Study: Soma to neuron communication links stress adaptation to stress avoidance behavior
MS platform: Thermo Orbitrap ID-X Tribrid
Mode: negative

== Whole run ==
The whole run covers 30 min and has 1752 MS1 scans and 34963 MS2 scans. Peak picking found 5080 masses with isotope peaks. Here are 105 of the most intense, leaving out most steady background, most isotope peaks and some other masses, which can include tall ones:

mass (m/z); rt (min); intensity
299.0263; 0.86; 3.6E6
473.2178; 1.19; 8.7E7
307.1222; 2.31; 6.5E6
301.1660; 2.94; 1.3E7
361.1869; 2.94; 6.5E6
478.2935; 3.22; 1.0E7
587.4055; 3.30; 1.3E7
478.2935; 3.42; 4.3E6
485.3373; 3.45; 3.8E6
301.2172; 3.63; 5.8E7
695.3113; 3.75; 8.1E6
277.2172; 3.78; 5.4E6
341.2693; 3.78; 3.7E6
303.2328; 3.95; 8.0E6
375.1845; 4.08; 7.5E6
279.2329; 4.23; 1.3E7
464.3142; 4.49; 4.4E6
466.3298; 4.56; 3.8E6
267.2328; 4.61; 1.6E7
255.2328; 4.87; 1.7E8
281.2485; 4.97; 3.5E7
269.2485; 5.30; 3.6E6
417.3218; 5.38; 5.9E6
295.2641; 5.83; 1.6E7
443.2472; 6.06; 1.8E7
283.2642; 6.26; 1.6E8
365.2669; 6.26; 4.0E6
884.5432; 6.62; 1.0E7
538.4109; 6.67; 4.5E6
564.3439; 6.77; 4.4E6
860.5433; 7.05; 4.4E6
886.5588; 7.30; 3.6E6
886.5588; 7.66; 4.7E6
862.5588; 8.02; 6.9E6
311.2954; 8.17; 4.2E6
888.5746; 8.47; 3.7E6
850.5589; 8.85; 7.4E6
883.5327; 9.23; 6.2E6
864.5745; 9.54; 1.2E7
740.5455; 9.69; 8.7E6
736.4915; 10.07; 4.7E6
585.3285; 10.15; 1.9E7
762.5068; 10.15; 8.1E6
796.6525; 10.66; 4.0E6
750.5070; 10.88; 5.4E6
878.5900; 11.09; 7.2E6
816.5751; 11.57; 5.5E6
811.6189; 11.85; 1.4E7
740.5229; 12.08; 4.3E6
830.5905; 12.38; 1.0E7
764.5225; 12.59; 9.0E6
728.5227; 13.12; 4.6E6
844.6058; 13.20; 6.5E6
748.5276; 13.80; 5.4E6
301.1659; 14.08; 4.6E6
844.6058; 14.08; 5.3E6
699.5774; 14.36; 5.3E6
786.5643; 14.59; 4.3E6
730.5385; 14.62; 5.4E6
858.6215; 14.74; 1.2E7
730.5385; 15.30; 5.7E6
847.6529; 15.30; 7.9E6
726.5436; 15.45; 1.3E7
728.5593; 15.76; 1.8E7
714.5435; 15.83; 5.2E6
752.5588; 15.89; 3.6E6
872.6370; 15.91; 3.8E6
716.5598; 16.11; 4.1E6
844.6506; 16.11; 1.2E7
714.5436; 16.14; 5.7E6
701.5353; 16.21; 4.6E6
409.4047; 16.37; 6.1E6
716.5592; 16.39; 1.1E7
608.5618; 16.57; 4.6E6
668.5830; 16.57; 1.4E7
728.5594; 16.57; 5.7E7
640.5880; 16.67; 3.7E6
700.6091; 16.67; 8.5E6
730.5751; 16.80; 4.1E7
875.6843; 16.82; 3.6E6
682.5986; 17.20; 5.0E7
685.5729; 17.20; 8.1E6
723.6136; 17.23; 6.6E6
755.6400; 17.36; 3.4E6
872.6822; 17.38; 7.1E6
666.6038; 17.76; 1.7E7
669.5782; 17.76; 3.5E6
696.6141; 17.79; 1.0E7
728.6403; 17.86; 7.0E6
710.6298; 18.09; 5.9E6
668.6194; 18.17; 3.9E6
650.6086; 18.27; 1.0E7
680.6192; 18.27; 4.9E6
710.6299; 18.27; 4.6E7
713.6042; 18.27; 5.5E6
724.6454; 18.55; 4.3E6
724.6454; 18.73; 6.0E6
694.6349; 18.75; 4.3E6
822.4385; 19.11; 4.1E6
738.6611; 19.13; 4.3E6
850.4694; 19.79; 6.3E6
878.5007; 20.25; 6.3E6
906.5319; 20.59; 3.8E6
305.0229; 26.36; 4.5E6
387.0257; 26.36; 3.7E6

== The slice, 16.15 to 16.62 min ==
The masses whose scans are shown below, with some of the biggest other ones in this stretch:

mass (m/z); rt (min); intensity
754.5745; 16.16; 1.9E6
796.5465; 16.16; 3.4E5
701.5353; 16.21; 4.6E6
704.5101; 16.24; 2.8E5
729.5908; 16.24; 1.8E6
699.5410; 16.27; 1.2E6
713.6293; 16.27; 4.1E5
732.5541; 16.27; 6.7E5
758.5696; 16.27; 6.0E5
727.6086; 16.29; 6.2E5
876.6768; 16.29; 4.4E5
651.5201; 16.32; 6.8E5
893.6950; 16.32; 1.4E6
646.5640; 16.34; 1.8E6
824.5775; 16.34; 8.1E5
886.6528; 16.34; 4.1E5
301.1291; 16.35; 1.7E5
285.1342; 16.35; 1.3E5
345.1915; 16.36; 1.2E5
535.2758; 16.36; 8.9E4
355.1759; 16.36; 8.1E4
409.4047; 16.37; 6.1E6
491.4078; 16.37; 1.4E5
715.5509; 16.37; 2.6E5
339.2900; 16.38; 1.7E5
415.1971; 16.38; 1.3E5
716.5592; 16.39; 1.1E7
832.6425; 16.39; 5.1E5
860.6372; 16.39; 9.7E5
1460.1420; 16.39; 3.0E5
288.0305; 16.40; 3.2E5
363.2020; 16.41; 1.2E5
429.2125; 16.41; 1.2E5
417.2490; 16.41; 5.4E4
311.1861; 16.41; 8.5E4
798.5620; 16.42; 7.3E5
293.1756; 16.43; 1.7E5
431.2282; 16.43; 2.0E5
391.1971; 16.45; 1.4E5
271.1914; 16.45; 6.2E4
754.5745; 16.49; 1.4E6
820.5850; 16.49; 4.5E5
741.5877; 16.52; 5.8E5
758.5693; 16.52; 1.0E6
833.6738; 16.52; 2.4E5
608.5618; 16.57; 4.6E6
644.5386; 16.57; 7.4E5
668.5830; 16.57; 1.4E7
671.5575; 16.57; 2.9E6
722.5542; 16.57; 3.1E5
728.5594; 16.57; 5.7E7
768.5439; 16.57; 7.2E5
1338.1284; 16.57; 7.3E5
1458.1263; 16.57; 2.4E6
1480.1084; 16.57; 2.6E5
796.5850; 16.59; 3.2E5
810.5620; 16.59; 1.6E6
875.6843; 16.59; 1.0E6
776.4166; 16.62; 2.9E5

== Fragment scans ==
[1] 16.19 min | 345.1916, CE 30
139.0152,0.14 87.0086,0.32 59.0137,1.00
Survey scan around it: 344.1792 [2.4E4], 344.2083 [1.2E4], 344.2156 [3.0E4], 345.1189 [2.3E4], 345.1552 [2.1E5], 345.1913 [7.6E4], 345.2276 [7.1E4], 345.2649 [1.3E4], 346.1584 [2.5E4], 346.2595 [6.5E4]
Best ion formula, uncertain: C17H29O7-. The spectrum may be mixed.
Peak formulas, by exact mass: 59.0137 C2H3O2-; 87.0086 C3H3O3-

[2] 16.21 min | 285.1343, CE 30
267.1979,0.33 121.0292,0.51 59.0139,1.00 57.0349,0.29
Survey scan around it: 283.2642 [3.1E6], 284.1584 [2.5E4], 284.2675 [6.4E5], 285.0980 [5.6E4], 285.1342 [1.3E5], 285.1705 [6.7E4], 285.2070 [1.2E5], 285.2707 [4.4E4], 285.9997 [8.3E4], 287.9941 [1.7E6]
Best ion formula, uncertain: C14H21O6-. The spectrum may be mixed.
Peak formulas, by exact mass: 57.0349 C3H5O-; 59.0139 C2H3O2-; 121.0292 C7H5O2-

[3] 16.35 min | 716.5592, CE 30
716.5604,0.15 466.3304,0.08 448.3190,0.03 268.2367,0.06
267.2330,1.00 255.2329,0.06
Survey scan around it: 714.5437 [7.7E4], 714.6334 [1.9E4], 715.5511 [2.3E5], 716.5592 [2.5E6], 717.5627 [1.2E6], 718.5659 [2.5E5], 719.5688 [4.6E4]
Ion C40H79NO7P-, likely [M-H]- of C40H80NO7P; structure open.
Peak formulas, by exact mass: 255.2329 C16H31O2-; 267.2330 C17H31O2-; 466.3304 C23H49NO6P-; 716.5604 C40H79NO7P- precursor

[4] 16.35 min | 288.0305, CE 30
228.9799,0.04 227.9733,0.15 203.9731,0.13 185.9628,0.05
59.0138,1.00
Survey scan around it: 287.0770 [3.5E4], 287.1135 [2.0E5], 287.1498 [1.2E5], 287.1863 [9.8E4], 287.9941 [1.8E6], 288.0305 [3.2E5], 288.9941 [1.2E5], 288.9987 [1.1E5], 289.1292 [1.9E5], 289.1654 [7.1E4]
Formula candidates: C11H12Cl2N3O2- 0.57. Top candidate: [M-H]- of C11H13Cl2N3O2. If C11H12Cl2N3O2-: fragments: 227.9733 C8H4Cl2N3O-, 203.9731 C6H4Cl2N3O-, 185.9628 C6H2Cl2N3-, 59.0138 C2H3O2-. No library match. The spectrum may be mixed.

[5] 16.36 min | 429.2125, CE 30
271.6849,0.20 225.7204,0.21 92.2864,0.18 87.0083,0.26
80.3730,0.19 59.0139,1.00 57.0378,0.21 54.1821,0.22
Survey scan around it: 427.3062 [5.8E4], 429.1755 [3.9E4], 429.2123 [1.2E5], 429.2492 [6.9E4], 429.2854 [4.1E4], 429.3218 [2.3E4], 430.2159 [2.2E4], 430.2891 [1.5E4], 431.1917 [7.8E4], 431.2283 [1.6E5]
Best ion formula, uncertain: C21H33O9-. The spectrum may be mixed.
Peak formulas, by exact mass: 59.0139 C2H3O2-; 87.0083 C3H3O3-

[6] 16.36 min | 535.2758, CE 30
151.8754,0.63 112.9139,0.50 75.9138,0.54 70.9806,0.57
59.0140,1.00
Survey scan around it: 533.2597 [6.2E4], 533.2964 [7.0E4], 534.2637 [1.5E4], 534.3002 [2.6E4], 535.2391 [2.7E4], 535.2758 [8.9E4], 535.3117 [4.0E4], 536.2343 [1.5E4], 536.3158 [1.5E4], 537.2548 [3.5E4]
Best ion formula, uncertain: C25H43O12-. Another ion of the same compound would help confirm this. Much of the strong signal is not assigned to this ion.

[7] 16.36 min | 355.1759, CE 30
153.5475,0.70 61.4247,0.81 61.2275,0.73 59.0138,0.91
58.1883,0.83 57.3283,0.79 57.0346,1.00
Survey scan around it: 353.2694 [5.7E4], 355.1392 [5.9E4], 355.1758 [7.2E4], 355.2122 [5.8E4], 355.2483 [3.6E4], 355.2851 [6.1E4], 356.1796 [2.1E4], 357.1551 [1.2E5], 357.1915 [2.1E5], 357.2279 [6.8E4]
Ion formula C18H27O7-; adduct and structure open. Another ion of the same compound would help confirm this. The spectrum may be mixed.

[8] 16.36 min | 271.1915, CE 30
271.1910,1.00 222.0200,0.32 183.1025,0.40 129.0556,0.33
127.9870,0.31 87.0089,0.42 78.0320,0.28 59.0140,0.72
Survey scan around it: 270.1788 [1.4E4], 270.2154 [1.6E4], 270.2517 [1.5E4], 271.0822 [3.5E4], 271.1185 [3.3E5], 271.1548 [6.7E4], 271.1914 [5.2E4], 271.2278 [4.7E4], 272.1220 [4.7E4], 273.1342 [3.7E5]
Ion formula C15H27O4-; adduct and structure open. A better scan would help confirm this. The spectrum may be mixed.
Peak formulas, by exact mass: 59.0140 C2H3O2-; 87.0089 C3H3O3-; 129.0556 C6H9O3-; 183.1025 C10H15O3-; 271.1910 C15H27O4- precursor

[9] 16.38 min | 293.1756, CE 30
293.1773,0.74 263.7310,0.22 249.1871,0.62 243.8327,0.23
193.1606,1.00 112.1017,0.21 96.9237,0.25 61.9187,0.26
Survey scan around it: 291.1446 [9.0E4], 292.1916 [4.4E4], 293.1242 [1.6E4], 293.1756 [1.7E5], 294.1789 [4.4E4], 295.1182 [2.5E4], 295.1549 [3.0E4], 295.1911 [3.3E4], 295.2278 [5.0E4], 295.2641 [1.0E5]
Ion formula C17H25O4-; adduct and structure open.

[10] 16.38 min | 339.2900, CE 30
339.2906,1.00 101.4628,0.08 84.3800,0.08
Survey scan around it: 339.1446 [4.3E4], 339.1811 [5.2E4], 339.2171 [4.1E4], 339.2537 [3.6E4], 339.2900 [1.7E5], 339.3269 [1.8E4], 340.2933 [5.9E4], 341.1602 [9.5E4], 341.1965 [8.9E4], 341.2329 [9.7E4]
Best ion formula, uncertain: C21H39O3-. A better scan would help confirm this. The spectrum may be mixed.

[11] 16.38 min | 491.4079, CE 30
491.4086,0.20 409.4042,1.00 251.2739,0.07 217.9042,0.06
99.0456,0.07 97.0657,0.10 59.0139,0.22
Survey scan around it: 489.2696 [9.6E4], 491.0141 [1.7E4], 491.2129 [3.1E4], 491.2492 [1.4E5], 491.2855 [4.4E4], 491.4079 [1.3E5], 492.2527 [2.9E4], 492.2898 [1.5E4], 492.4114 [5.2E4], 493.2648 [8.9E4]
No confident formula. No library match. The spectrum may be mixed.

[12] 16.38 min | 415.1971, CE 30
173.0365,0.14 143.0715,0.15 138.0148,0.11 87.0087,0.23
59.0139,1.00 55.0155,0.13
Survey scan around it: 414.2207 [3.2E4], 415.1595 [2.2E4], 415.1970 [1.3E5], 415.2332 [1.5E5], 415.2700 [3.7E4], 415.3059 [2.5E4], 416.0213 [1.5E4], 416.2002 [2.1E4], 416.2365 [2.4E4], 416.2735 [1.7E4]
Best ion formula, uncertain: C20H31O9-. The spectrum may be mixed.
Peak formulas, by exact mass: 59.0139 C2H3O2-; 87.0087 C3H3O3-; 143.0715 C7H11O3-

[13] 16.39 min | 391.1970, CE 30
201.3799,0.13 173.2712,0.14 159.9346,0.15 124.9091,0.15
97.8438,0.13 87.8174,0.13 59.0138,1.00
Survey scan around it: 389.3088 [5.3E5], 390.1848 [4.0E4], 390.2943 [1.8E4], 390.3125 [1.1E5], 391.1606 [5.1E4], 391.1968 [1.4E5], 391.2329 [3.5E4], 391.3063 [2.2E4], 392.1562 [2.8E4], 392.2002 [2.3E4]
Best ion formula, uncertain: C18H31O9-.
Peak formulas, by exact mass: 59.0138 C2H3O2-

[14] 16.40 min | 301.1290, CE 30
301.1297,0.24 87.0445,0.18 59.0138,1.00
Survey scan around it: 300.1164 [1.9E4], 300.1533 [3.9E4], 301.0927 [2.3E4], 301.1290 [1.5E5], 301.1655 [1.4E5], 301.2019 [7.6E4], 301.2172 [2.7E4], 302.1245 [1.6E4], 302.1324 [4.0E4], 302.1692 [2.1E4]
Ion formula C14H21O7-; adduct and structure open.
Peak formulas, by exact mass: 59.0138 C2H3O2-; 87.0445 C4H7O2-; 301.1297 C14H21O7- precursor

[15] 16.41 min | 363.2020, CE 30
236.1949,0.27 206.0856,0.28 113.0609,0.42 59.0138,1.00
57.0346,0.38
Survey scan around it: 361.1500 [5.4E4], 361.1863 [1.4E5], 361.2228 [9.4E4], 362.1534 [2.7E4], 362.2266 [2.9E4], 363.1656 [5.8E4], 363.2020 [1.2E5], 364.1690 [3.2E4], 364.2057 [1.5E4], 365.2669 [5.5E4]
Ion formula C17H31O8-; adduct and structure open.
Peak formulas, by exact mass: 57.0346 C3H5O-; 59.0138 C2H3O2-; 113.0609 C6H9O2-

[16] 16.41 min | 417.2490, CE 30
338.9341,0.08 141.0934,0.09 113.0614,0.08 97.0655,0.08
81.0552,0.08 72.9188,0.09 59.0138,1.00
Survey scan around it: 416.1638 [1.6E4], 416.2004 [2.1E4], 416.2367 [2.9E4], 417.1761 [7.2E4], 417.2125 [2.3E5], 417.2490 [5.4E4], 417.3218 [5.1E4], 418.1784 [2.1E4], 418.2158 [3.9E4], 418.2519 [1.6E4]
Ion formula C21H37O8-; adduct and structure open.
Peak formulas, by exact mass: 59.0138 C2H3O2-; 97.0655 C6H9O-; 113.0614 C6H9O2-

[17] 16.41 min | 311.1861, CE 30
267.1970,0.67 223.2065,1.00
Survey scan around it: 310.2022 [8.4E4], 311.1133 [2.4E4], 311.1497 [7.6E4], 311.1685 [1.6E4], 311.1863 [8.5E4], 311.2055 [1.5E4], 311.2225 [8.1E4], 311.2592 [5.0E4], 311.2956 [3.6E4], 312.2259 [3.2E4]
Ion C17H27O5-, likely [M-H]- of C17H28O5; structure open.
Peak formulas, by exact mass: 223.2065 C15H27O-; 267.1970 C16H27O3-
Chance of each structure for C17H28O5 [M-H]-: 0.13 COC(C)(C)CCCC(C)CC=C(C(=O)O)C(C)=CC(=O)O; 0.05 11-(2-hydroxy-3,4-dimethyl-5-oxofuran-2-yl)undecanoic acid, CC1=C(C)C(O)(CCCCCCCCCCC(=O)O)OC1=O; 0.82 other

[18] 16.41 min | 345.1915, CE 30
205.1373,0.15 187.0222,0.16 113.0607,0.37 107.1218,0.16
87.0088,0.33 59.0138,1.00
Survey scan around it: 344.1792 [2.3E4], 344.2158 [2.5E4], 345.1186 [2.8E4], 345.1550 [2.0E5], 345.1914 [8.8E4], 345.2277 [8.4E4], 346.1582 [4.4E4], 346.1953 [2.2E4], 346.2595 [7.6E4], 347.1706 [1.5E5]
Ion formula C17H29O7-; adduct and structure open.
Peak formulas, by exact mass: 59.0138 C2H3O2-; 87.0088 C3H3O3-; 113.0607 C6H9O2-

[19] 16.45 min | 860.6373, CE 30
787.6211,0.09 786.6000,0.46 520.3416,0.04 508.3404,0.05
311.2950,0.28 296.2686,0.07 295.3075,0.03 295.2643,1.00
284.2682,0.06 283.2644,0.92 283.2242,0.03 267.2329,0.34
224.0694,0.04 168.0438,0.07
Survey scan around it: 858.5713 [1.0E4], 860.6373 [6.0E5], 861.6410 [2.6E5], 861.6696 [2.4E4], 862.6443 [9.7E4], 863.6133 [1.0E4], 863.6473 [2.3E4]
The fragments point to phosphatidylcholine: PC 18:0_19:1, C45H88NO8P, [M+CH3COO]-.
Peak formulas, by exact mass: 168.0438 C4H11NO4P-; 267.2329 C17H31O2-; 283.2644 C18H35O2-; 295.2643 C19H35O2-; 311.2950 C20H39O2-; 508.3404 C25H51NO7P-; 520.3416 C26H51NO7P-; 786.6000 C44H85NO8P-; 787.6211 C45H88O8P-

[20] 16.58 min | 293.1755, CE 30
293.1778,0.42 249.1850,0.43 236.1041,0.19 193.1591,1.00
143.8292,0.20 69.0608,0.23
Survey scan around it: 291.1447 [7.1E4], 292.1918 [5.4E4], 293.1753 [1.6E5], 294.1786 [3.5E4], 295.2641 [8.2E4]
Ion C17H25O4-, likely [M-H]- of C17H26O4; structure open.

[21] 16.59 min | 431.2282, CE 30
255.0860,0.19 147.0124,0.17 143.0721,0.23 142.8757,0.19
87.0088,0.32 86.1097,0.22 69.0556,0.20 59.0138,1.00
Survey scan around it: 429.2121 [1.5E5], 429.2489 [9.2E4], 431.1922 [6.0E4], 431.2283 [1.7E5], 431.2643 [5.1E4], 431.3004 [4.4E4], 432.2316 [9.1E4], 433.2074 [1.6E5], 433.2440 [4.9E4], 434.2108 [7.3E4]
No confident formula. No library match.

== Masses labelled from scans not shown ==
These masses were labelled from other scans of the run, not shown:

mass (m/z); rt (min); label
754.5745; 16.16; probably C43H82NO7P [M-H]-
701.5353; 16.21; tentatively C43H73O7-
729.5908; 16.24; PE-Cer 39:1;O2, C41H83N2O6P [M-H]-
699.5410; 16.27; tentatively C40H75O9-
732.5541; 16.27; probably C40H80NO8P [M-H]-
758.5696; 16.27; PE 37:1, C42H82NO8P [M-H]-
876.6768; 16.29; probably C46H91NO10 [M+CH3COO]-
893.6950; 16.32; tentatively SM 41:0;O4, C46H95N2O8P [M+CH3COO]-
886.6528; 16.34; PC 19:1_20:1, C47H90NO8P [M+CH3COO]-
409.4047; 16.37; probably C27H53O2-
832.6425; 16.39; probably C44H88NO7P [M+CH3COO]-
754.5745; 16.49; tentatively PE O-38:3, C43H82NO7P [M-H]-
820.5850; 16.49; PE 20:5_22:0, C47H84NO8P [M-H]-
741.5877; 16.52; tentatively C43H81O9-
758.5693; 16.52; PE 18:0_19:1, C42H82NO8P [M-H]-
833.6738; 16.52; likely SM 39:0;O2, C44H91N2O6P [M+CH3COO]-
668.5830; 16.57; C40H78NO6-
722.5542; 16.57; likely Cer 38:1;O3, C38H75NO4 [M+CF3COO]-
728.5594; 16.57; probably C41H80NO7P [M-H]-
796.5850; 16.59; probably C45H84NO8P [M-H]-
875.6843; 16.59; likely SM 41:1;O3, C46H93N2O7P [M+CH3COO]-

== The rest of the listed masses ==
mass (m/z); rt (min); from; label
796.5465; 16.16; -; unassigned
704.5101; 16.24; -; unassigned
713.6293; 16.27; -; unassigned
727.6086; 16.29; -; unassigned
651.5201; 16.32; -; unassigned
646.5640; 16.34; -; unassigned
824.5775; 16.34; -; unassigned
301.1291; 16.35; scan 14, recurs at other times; C14H21O7- (perhaps background, or a peak's tail)
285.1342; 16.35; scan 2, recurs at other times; tentatively C14H21O6- (the spectrum may be mixed) (perhaps background, or a peak's tail)
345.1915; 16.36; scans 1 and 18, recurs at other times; tentatively C17H29O7- (the spectrum may be mixed) (perhaps background, or a peak's tail)
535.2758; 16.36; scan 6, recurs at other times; tentatively C25H43O12- (the spectrum may be mixed) (perhaps background, or a peak's tail)
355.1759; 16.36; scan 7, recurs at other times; probably C18H27O7- (the spectrum may be mixed) (perhaps background, or a peak's tail)
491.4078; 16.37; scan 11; unassigned
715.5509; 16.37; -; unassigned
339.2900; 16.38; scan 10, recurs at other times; tentatively C21H39O3- (the spectrum may be mixed) (perhaps background, or a peak's tail)
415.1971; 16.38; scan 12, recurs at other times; tentatively C20H31O9- (the spectrum may be mixed) (perhaps background, or a peak's tail)
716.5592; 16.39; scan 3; probably C40H80NO7P [M-H]-
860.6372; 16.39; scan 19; PC 18:0_19:1, C45H88NO8P [M+CH3COO]-
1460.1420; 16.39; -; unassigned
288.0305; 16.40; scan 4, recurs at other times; unassigned (perhaps background, or a peak's tail)
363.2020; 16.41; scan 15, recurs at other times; C17H31O8- (perhaps background, or a peak's tail)
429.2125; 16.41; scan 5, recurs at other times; tentatively C21H33O9- (the spectrum may be mixed) (perhaps background, or a peak's tail)
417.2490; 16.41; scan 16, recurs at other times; C21H37O8- (perhaps background, or a peak's tail)
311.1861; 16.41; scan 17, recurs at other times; probably C17H28O5 [M-H]- (perhaps background, or a peak's tail)
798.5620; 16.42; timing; probably [M-H+CH3COONa]- of the molecule that gives 716.5592 (C40H80NO7P)
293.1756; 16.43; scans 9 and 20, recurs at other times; probably C17H26O4 [M-H]- (perhaps background, or a peak's tail)
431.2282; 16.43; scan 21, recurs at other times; unassigned (perhaps background, or a peak's tail)
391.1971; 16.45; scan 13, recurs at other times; tentatively C18H31O9- (perhaps background, or a peak's tail)
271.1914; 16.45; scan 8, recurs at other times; probably C15H27O4- (the spectrum may be mixed) (perhaps background, or a peak's tail)
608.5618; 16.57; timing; probably [M-H]- of the molecule that gives 722.5542 (likely Cer 38:1;O3)
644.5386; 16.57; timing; probably [M+Cl]- of the molecule that gives 722.5542 (likely Cer 38:1;O3)
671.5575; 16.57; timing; probably [M+NO3]- of the molecule that gives 722.5542 (likely Cer 38:1;O3)
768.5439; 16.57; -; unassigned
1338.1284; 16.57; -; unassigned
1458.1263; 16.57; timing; probably [2M-H]- of the molecule that gives 728.5594 (C41H80NO7P)
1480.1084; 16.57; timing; probably [2M+Na-2H]- of the molecule that gives 728.5594 (C41H80NO7P)
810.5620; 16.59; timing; probably [M-H+CH3COONa]- of the molecule that gives 728.5594 (C41H80NO7P)
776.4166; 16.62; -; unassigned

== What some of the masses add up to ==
- At 16.39 min, 2 masses probably come from one molecule, C40H80NO7P: 716.5592 [M-H]- and 798.5620 [M-H+CH3COONa]-.
- At 16.57 min, 4 masses probably come from one molecule, likely Cer 38:1;O3 (C38H75NO4): 722.5542 [M+CF3COO]-, 608.5618 [M-H]-, 644.5386 [M+Cl]- and 671.5575 [M+NO3]-.
- At 16.57 min, 4 masses probably come from one molecule, C41H80NO7P: 728.5594 [M-H]-, 810.5620 [M-H+CH3COONa]-, 1458.1263 [2M-H]- and 1480.1084 [2M+Na-2H]-.